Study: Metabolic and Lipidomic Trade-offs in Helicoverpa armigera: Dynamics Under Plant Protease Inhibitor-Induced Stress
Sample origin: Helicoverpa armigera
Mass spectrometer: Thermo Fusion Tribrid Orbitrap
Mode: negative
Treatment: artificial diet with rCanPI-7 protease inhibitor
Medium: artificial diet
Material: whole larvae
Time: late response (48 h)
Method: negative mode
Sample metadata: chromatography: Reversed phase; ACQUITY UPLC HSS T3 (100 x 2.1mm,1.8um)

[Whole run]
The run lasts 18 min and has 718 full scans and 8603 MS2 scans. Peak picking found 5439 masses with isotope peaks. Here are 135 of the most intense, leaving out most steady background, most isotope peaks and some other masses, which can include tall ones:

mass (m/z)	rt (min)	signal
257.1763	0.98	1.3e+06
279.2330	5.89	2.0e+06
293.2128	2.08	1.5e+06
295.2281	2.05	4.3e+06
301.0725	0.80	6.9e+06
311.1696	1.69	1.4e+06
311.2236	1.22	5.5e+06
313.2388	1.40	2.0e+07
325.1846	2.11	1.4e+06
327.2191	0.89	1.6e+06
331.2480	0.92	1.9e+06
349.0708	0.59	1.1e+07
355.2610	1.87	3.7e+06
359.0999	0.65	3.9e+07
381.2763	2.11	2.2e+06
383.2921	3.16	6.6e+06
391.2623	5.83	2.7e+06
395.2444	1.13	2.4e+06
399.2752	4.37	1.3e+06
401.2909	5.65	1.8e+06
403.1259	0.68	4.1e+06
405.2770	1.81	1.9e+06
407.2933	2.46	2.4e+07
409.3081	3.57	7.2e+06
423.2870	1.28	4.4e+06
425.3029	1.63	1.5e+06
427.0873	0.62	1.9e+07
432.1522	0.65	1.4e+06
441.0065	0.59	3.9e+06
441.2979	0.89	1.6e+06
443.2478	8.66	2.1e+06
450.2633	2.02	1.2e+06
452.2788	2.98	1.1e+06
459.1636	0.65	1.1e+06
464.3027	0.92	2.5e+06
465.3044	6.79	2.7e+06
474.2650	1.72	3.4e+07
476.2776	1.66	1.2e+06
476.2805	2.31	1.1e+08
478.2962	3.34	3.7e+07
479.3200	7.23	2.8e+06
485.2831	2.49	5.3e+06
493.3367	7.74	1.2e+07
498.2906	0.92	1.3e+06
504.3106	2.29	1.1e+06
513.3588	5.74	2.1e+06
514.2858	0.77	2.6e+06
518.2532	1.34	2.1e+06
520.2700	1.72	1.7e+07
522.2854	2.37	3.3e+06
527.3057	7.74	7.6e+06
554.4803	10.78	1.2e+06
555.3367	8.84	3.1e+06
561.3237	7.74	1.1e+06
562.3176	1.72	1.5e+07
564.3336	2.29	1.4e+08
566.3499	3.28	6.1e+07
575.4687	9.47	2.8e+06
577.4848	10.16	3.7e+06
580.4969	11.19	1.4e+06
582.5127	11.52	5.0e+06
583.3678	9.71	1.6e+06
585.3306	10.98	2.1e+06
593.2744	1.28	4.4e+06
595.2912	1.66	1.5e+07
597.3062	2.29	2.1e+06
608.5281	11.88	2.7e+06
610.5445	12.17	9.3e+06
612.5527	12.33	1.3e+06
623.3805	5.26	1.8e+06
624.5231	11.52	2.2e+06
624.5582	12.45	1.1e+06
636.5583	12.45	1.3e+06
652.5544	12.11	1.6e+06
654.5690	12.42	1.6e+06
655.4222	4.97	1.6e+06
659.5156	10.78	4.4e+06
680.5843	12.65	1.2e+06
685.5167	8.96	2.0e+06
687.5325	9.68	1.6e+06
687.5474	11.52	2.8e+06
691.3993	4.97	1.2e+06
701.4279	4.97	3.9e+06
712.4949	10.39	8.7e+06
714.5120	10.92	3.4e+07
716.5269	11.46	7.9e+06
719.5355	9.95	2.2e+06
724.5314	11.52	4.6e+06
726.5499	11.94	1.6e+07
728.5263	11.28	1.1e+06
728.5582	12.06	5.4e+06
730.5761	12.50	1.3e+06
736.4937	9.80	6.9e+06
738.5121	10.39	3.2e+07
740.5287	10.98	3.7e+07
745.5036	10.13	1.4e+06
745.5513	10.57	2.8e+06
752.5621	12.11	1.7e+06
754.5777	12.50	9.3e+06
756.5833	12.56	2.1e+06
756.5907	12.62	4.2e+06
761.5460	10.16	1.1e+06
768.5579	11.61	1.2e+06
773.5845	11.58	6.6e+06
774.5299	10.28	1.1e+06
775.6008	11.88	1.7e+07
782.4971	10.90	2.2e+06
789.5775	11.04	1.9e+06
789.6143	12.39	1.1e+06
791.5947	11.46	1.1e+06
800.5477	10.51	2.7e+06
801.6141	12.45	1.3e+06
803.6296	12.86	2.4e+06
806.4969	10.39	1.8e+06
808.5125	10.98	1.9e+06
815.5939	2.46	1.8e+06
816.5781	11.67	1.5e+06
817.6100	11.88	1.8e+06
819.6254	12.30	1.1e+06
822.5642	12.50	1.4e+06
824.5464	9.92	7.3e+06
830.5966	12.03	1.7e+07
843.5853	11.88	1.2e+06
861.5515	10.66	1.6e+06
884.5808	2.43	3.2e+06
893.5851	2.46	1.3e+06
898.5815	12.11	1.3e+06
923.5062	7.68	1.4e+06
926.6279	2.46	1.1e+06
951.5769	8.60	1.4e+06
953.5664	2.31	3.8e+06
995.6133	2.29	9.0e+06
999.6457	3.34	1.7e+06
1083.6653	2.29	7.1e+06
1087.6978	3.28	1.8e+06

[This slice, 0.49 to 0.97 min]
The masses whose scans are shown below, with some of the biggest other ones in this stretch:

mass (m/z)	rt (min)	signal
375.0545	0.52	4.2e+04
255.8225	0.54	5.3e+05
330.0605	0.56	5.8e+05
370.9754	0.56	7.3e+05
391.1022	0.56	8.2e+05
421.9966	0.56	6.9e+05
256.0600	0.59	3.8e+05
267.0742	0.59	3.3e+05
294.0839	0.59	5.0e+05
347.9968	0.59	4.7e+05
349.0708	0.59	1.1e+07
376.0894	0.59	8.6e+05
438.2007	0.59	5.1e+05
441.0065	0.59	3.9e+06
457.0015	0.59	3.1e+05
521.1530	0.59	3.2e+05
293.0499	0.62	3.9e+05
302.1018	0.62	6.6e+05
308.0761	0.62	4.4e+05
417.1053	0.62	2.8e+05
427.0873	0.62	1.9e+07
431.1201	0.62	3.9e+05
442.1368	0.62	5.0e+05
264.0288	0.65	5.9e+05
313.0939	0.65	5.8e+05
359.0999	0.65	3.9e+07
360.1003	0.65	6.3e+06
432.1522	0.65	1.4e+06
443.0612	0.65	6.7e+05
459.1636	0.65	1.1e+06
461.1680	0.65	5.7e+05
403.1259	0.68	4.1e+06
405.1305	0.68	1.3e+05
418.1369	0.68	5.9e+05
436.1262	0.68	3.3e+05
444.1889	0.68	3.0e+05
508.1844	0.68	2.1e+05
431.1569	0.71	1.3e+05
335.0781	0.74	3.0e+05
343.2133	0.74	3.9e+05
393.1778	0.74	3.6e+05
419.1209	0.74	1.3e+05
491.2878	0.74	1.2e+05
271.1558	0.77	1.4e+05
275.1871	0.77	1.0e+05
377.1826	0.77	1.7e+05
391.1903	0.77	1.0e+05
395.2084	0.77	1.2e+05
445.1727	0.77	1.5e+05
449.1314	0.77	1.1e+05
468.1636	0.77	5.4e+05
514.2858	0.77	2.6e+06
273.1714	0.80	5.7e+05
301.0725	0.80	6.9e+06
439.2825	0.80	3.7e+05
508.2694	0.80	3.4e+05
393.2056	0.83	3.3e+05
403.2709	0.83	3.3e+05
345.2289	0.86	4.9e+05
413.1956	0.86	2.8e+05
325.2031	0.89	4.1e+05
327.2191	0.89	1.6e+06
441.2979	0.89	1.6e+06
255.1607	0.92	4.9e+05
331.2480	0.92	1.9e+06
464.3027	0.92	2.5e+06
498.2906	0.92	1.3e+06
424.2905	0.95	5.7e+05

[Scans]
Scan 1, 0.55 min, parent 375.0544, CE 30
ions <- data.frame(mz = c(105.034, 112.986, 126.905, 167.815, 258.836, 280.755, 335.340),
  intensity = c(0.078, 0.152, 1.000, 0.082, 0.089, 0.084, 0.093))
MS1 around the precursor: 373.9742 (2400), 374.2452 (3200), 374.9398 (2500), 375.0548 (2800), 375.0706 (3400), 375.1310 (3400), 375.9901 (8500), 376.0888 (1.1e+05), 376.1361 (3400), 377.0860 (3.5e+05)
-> Likely inorganic or metal-containing ion. The spectrum may be mixed.

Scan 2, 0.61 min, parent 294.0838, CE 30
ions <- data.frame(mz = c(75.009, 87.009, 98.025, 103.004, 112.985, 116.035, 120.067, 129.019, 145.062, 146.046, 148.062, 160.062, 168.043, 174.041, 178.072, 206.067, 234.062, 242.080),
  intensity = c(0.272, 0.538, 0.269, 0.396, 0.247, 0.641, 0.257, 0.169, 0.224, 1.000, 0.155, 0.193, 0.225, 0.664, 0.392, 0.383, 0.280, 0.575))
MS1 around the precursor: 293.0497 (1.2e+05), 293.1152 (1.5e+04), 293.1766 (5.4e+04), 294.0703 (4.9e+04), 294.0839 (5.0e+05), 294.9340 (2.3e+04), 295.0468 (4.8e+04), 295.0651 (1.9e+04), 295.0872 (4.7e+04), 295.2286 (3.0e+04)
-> Best ion formula, uncertain: C10H16NO9-.
Peak formulas, by exact mass: 234.062 = C8H12NO7- (C2H4O2 lost); 206.067 = C7H12NO6- (C3H4O3 lost); 178.072 = C6H12NO5-; 174.041 = C6H8NO5-; 168.043 = C8H8O4-•; 160.062 = C6H10NO4-; 148.062 = C5H10NO4-; 146.046 = C5H8NO4-; 129.019 = C5H5O4-; 120.067 = C4H10NO3-; 116.035 = C4H6NO3-; 103.004 = C3H3O4-; 98.025 = C4H4NO2-; 87.009 = C3H3O3-; 75.009 = C2H3O3-

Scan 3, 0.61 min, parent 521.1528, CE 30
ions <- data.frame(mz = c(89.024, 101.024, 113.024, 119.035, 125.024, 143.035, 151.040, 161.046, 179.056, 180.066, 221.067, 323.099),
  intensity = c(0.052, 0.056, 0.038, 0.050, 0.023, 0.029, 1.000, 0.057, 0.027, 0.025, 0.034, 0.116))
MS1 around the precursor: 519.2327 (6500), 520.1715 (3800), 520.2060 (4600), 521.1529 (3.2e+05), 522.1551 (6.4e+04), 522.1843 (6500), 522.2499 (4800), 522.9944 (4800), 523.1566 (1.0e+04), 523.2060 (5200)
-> The ion is C21H29O15-.
Peak formulas, by exact mass: 323.099 = C12H19O10-; 161.046 = C6H9O5-; 151.040 = C8H7O3-; 119.035 = C4H7O4-; 101.024 = C4H5O3-; 89.024 = C3H5O3-

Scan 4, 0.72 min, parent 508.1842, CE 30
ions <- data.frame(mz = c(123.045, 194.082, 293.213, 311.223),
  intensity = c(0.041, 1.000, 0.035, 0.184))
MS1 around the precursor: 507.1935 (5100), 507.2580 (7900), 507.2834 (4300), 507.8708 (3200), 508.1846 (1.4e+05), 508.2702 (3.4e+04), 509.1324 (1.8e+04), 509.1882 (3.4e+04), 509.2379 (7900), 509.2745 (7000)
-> Formula candidates: C25H34NO6S2-, score 0.17. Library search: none.

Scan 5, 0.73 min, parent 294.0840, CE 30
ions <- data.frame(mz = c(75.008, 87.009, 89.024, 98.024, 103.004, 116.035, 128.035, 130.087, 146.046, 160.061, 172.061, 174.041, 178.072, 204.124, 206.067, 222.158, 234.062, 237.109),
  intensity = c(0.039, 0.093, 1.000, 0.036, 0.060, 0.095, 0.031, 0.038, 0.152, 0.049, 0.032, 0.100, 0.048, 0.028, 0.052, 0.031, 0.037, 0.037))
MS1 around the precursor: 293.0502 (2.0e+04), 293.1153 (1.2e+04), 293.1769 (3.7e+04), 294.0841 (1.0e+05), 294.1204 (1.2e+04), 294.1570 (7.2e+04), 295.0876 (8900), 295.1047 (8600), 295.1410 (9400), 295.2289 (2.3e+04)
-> C10H16NO9-; most likely C10H17NO9 as [M-H]-. No structure assigned. The spectrum may be mixed.
Peak formulas, by exact mass: 206.067 = C7H12NO6- (C3H4O3 lost); 178.072 = C6H12NO5-; 174.041 = C6H8NO5-; 160.061 = C6H10NO4-; 146.046 = C5H8NO4-; 116.035 = C4H6NO3-; 103.004 = C3H3O4-; 89.024 = C3H5O3-; 87.009 = C3H3O3-

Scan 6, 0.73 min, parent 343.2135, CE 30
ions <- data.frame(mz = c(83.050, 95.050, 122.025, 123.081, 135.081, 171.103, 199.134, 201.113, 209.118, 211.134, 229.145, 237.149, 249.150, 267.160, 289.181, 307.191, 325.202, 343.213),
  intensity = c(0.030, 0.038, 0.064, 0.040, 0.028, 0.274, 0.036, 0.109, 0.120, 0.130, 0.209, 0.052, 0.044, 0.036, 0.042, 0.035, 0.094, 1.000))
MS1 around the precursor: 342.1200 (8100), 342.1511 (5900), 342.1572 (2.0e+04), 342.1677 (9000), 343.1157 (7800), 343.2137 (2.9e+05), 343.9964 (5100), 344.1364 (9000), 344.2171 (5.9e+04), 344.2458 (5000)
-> The ion is C18H31O6-.
Peak formulas, by exact mass: 343.213 = C18H31O6- precursor; 325.202 = C18H29O5- (H2O lost); 307.191 = C18H27O4- (2 H2O lost); 289.181 = C18H25O3- (3 H2O lost); 267.160 = C15H23O4- (C3H8O2 lost); 249.150 = C15H21O3-; 237.149 = C14H21O3-; 229.145 = C12H21O4-; 211.134 = C12H19O3-; 209.118 = C12H17O3-; 201.113 = C10H17O4-; 199.134 = C11H19O3-; 171.103 = C9H15O3-; 135.081 = C9H11O-; 123.081 = C8H11O-; 95.050 = C6H7O-; 83.050 = C5H7O-

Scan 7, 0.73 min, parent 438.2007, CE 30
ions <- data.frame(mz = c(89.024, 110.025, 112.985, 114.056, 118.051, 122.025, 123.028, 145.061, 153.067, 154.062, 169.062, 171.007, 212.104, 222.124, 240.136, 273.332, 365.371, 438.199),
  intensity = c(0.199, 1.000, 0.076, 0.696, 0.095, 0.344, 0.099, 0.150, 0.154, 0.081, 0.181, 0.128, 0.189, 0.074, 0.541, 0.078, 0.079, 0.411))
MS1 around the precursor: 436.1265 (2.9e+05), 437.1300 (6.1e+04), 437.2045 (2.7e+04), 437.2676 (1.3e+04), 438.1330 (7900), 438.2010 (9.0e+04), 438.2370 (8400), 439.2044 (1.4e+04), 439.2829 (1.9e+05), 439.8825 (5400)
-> Best ion formula, uncertain: C19H28N5O7-.
Peak formulas, by exact mass: 438.199 = C19H28N5O7- precursor; 240.136 = C11H18N3O3-; 222.124 = C11H16N3O2-; 212.104 = C9H14N3O3-; 169.062 = C7H9N2O3-; 154.062 = C6H8N3O2-; 153.067 = C7H9N2O2-; 145.061 = C5H9N2O3-; 122.025 = C6H4NO2-; 118.051 = C4H8NO3-; 114.056 = C5H8NO2-; 110.025 = C5H4NO2-; 89.024 = C3H5O3-

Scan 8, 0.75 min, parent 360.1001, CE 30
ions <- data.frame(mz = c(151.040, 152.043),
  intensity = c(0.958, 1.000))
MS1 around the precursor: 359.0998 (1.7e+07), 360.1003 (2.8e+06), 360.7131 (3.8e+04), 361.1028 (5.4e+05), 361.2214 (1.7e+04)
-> The ion is C15H19O10-. What was isolated is the M+1 isotope of that ion.

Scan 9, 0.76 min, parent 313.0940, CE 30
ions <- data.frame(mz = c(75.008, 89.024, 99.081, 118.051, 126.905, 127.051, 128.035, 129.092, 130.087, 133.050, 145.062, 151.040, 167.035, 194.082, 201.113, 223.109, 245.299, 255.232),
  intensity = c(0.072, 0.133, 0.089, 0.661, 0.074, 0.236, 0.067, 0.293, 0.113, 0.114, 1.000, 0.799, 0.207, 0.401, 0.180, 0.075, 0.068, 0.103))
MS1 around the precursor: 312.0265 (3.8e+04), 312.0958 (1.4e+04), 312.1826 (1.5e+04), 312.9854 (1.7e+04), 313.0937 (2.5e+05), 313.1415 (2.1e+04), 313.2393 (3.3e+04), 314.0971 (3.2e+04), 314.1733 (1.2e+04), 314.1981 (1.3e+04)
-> The ion is C14H17O8-. Another ion of the same compound would help confirm this. Much of the strong signal is not assigned to this ion.

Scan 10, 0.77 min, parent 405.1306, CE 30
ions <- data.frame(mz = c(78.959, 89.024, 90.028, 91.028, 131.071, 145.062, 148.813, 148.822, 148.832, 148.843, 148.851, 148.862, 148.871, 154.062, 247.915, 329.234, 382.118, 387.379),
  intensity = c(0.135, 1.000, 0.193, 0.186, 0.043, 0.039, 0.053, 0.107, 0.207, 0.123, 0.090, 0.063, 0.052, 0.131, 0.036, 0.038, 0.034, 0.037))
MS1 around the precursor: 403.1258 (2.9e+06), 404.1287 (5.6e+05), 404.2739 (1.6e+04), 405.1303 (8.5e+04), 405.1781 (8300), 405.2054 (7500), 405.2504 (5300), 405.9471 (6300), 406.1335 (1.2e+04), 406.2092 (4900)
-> Best ion formula, uncertain: C17H23O11-. What was isolated is the M+2 isotope of that ion.

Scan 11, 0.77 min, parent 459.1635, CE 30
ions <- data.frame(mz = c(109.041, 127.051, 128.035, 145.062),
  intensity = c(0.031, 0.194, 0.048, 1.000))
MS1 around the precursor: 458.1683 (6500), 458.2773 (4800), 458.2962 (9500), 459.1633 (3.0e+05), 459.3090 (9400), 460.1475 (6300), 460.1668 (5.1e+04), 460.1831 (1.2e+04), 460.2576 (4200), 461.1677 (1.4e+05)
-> Formula candidates: C19H27N2O11-, score 0.61. Top candidate: [M-H]- of C19H28N2O11. Under C19H27N2O11-: assigned ions: 145.062 C5H9N2O3-, 128.035 C5H6NO3-, 127.051 C5H7N2O2-. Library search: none.

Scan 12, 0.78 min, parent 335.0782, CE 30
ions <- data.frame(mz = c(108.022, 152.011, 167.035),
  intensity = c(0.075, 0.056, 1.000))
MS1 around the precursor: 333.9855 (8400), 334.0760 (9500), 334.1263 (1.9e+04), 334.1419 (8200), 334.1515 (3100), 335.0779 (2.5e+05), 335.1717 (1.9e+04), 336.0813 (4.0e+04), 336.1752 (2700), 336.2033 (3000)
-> The ion is C16H15O8-.
Peak formulas, by exact mass: 167.035 = C8H7O4-

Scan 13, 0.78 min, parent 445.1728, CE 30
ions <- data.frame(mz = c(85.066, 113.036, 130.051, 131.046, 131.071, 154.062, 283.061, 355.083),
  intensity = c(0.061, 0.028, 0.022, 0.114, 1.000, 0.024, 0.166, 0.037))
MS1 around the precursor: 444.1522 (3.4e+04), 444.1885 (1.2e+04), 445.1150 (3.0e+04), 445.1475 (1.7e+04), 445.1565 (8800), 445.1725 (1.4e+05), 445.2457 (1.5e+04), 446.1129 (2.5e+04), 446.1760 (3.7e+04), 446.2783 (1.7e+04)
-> Best ion formula, uncertain: C20H29O11-.
Ranked candidates for C19H28O9 [M+HCOO]-: 14% CCC(C)C(O)C(=O)OCc1ccc(OC2OC(CO)C(O)C(O)C2O)cc1 (in silico); 86% something else
Peak formulas, by exact mass: 131.071 = C6H11O3-; 85.066 = C5H9O-

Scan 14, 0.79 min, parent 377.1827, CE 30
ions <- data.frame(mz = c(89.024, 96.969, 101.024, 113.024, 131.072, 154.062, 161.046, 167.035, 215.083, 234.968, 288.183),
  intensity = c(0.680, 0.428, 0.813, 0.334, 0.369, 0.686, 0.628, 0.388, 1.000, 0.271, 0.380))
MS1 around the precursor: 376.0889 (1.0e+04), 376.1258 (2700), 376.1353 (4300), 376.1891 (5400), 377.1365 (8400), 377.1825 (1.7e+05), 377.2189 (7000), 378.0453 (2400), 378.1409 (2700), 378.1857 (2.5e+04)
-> C17H29O9-; most likely C16H28O7 as [M+HCOO]-. No structure assigned. This scan alone may not settle the call.
Peak formulas, by exact mass: 167.035 = C8H7O4-; 161.046 = C6H9O5-; 131.072 = C6H11O3-; 113.024 = C5H5O3-; 101.024 = C4H5O3-; 89.024 = C3H5O3-

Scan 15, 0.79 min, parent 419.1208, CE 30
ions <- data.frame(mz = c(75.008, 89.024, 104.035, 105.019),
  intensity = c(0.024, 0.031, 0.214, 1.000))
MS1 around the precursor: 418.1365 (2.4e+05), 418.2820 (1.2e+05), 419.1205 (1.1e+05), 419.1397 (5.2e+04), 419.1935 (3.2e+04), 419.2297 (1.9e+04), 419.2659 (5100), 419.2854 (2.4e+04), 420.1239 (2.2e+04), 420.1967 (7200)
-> The ion is C17H23O12-. Another ion of the same compound would help confirm this.
Peak formulas, by exact mass: 105.019 = C3H5O4-

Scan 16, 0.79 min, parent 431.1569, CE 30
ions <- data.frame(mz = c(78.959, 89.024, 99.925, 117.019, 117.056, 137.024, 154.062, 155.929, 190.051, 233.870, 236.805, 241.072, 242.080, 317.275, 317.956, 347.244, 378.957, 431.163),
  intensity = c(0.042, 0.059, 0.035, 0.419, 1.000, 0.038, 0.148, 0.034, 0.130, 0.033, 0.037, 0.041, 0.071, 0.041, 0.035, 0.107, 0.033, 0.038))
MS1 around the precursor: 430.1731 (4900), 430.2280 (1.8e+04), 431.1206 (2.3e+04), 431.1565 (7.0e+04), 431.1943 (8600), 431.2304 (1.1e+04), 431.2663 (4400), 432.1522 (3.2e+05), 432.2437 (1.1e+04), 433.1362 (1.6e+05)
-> C19H27O11-; most likely C18H26O9 as [M+HCOO]-. No structure assigned.
Ranked candidates for C18H26O9 [M+HCOO]-: 12% CC(C)C(O)C(=O)OCc1ccc(OC2OC(CO)C(O)C(O)C2O)cc1 (in silico); 88% something else
Peak formulas, by exact mass: 241.072 = C11H13O6-; 117.056 = C5H9O3-; 117.019 = C4H5O4-; 89.024 = C3H5O3-

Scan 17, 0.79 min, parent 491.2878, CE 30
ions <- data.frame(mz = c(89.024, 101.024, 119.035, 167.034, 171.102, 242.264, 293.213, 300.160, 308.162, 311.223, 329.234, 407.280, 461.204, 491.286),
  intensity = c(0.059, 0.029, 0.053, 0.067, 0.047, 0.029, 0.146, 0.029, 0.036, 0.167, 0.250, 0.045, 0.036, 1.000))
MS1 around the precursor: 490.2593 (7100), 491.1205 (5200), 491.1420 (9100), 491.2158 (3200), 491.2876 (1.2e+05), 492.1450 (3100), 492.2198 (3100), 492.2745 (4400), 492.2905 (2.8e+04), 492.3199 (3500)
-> C24H43O10-; most likely C24H44O10 as [M-H]-. No structure assigned. Likely class: Fatty Acyls.
Peak formulas, by exact mass: 491.286 = C24H43O10- precursor; 329.234 = C18H33O5-; 311.223 = C18H31O4-; 293.213 = C18H29O3-; 171.102 = C9H15O3-; 167.034 = C8H7O4-; 119.035 = C4H7O4-; 101.024 = C4H5O3-; 89.024 = C3H5O3-

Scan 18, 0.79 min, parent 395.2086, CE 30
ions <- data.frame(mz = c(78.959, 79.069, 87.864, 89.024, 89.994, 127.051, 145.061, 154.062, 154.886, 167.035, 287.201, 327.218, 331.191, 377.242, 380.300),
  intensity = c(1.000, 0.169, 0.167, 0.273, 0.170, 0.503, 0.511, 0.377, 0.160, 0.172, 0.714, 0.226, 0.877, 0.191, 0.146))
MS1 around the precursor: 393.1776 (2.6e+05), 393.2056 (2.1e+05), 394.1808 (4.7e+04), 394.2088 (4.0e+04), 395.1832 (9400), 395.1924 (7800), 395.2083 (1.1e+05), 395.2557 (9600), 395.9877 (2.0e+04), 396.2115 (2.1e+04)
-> The ion is C21H31O7-. Much of the strong signal is not assigned to this ion.

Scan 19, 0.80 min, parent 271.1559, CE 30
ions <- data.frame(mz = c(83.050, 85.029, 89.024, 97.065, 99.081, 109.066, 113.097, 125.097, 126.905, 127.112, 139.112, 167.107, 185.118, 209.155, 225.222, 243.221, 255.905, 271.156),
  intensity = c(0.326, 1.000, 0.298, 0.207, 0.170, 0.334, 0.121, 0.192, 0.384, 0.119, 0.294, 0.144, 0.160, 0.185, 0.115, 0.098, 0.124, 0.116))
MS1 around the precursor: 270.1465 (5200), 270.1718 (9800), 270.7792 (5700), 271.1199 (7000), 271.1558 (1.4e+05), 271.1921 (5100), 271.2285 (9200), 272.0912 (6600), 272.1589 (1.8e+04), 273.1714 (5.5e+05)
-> C14H23O5-; most likely C14H24O5 as [M-H]-. No structure assigned.
Peak formulas, by exact mass: 271.156 = C14H23O5- precursor; 209.155 = C13H21O2- (CH2O3 lost); 185.118 = C10H17O3- (C4H6O2 lost); 167.107 = C10H15O2-; 139.112 = C9H15O-; 127.112 = C8H15O-; 125.097 = C8H13O-; 113.097 = C7H13O-; 109.066 = C7H9O-; 99.081 = C6H11O-; 97.065 = C6H9O-; 89.024 = C3H5O3-; 85.029 = C4H5O2-; 83.050 = C5H7O-

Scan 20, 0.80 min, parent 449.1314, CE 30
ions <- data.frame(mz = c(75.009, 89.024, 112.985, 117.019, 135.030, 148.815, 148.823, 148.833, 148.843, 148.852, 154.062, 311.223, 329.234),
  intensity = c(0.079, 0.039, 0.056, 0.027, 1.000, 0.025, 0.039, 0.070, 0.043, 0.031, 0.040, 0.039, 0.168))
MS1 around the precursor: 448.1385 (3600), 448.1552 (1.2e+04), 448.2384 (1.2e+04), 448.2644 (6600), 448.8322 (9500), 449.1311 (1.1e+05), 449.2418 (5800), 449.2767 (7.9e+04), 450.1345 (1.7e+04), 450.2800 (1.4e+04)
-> The ion is C18H25O13-. Another ion of the same compound would help confirm this.
Peak formulas, by exact mass: 135.030 = C4H7O5-; 75.009 = C2H3O3-

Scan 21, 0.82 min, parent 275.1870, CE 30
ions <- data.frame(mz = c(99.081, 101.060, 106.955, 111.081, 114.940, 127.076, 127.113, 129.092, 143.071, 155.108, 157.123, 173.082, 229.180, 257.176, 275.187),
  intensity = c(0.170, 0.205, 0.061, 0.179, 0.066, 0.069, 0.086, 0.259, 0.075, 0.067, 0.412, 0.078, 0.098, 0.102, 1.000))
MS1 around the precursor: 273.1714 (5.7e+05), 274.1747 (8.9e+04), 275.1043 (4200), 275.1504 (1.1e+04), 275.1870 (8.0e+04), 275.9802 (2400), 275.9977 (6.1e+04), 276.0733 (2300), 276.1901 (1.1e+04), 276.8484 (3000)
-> The ion is C14H27O5-.
Peak formulas, by exact mass: 275.187 = C14H27O5- precursor; 257.176 = C14H25O4- (H2O lost); 229.180 = C13H25O3- (CH2O2 lost); 173.082 = C8H13O4-; 157.123 = C9H17O2-; 155.108 = C9H15O2-; 143.071 = C7H11O3-; 129.092 = C7H13O2-; 127.113 = C8H15O-; 127.076 = C7H11O2-; 111.081 = C7H11O-; 101.060 = C5H9O2-; 99.081 = C6H11O-

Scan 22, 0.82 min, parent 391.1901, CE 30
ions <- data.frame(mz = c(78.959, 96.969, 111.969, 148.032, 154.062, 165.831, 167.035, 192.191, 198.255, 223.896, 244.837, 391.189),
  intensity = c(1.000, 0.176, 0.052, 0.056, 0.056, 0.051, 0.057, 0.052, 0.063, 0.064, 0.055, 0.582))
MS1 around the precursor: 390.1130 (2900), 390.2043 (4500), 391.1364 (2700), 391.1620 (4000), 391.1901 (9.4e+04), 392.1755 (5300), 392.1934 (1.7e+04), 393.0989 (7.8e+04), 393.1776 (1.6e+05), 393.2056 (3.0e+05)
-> Best ion formula, uncertain: C18H32O7P-.
Peak formulas, by exact mass: 391.189 = C18H32O7P- precursor; 167.035 = C8H7O4-; 96.969 = H2O4P-; 78.959 = O3P-

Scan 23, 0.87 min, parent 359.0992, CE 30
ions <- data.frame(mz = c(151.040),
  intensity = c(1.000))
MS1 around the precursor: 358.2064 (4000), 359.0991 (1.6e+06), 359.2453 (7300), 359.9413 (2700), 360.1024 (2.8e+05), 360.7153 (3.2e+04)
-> Comes out with scan 9, and together they fit one molecule, C14H18O8, as [M-H]- there and [M+HCOO]- here. [M+HCOO]- of C14H18O8; a weak lead is COC(=O)c1ccc(OC2OC(CO)C(O)C(O)C2O)cc1 or something close to it. Likely class: Organooxygen compounds.
Peak formulas, by exact mass: 151.040 = C8H7O3-

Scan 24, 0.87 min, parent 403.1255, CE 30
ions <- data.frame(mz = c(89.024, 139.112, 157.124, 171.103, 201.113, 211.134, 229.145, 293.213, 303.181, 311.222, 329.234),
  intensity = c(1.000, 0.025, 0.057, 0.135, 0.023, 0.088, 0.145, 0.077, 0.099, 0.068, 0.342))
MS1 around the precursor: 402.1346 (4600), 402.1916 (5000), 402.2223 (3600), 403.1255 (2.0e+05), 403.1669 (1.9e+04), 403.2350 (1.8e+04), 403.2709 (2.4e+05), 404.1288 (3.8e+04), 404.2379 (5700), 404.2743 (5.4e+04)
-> The ion is C17H23O11-.
Peak formulas, by exact mass: 211.134 = C12H19O3-; 171.103 = C9H15O3-; 157.124 = C9H17O2-; 89.024 = C3H5O3-

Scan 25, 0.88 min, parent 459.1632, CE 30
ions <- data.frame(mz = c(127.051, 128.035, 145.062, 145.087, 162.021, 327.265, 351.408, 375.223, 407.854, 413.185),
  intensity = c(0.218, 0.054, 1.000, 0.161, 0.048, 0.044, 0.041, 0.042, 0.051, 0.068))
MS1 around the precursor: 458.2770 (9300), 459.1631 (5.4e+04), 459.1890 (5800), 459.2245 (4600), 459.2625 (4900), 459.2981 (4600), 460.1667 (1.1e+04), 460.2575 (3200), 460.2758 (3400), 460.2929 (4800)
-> Formula candidates: C20H31N2O6S2-, score 0.12. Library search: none.

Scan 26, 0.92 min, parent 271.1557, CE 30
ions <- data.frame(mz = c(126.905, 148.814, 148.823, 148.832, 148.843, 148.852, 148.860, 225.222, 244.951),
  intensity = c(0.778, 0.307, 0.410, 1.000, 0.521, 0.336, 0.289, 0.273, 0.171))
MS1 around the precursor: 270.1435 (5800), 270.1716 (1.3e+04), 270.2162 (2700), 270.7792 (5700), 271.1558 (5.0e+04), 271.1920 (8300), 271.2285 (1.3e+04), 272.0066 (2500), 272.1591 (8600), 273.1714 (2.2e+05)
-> Best ion formula, uncertain: C14H23O5-. This scan alone may not settle the call. Much of the strong signal is not assigned to this ion.

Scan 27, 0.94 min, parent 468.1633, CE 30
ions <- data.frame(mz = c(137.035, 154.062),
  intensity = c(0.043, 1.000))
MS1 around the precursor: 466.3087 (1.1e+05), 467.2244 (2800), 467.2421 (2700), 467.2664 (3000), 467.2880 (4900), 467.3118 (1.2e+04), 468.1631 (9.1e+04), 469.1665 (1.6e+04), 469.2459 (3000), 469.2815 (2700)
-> Formula candidates: C20H26N3O10-, score 0.44. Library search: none.

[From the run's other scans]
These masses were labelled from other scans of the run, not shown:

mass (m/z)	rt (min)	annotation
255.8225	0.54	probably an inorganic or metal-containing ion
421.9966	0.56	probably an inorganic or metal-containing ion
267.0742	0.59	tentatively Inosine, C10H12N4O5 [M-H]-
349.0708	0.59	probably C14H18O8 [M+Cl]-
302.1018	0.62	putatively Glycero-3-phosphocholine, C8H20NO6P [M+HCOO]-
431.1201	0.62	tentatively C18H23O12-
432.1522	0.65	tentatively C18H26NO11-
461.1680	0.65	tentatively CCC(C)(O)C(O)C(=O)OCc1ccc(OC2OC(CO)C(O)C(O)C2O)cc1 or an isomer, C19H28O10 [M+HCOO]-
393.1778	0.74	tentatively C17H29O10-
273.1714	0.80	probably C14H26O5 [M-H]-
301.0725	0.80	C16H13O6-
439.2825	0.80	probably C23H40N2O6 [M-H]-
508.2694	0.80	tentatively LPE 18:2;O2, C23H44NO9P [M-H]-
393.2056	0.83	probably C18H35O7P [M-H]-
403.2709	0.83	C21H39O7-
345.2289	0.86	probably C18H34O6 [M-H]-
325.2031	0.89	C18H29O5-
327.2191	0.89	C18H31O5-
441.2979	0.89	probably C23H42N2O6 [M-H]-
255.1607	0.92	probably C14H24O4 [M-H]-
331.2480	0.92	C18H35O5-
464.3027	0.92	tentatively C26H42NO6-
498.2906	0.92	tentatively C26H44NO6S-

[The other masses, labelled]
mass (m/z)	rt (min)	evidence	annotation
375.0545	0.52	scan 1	probably an inorganic or metal-containing ion
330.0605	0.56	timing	probably [M+Cl]- of the molecule that gives 294.0839 (C10H17NO9)
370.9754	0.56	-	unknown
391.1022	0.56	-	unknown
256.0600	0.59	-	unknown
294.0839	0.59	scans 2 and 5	probably C10H17NO9 [M-H]- (the spectrum may be mixed)
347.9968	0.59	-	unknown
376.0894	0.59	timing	probably [M+NO3]- of the molecule that gives 349.0708 (C14H18O8)
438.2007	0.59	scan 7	tentatively C19H28N5O7-
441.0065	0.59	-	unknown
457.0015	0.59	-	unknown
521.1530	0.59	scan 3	C21H29O15-
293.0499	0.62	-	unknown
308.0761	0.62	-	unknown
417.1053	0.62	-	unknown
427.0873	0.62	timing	probably [M+HCOO+HCOONa]- of the molecule that gives 359.0999 (tentatively COC(=O)c1ccc(OC2OC(CO)C(O)C(O)C2O)cc1 or an isomer)
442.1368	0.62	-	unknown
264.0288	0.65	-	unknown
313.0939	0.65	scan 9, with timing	probably [M-H]- of the molecule that gives 359.0999 (tentatively COC(=O)c1ccc(OC2OC(CO)C(O)C(O)C2O)cc1 or an isomer)
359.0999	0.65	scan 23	tentatively COC(=O)c1ccc(OC2OC(CO)C(O)C(O)C2O)cc1 or an isomer, C14H18O8 [M+HCOO]-
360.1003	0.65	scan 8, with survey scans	probably an isotope peak of 359.0999
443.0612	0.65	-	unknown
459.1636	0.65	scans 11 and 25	unknown
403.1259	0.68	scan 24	C17H23O11-
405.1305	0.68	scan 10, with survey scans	probably an isotope peak of 403.1259
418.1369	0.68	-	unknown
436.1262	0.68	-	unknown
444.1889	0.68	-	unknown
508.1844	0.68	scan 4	unknown
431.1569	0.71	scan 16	probably C18H26O9 [M+HCOO]-
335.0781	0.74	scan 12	C16H15O8-
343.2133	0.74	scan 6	C18H31O6-
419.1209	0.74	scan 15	probably C17H23O12-
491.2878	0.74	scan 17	probably C24H44O10 [M-H]-
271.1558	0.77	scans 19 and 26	probably C14H24O5 [M-H]-
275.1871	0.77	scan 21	C14H27O5-
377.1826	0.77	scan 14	probably C16H28O7 [M+HCOO]-
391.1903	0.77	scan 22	tentatively C18H32O7P-
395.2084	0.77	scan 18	probably C21H31O7- (the spectrum may be mixed)
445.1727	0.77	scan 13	tentatively C20H29O11-
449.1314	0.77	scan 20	probably C18H25O13-
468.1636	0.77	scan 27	unknown
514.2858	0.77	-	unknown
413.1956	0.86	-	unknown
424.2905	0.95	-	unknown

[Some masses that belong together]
- At 0.59 min, 2 masses probably come from one molecule, C10H17NO9: 294.0839 [M-H]- and 330.0605 [M+Cl]-.
- At 0.59 min, 2 masses probably come from one molecule, C14H18O8: 349.0708 [M+Cl]- and 376.0894 [M+NO3]-.
- At 0.65 min, 3 masses probably come from one molecule, tentatively COC(=O)c1ccc(OC2OC(CO)C(O)C(O)C2O)cc1 or an isomer (C14H18O8): 359.0999 [M+HCOO]-, 313.0939 [M-H]- and 427.0873 [M+HCOO+HCOONa]-.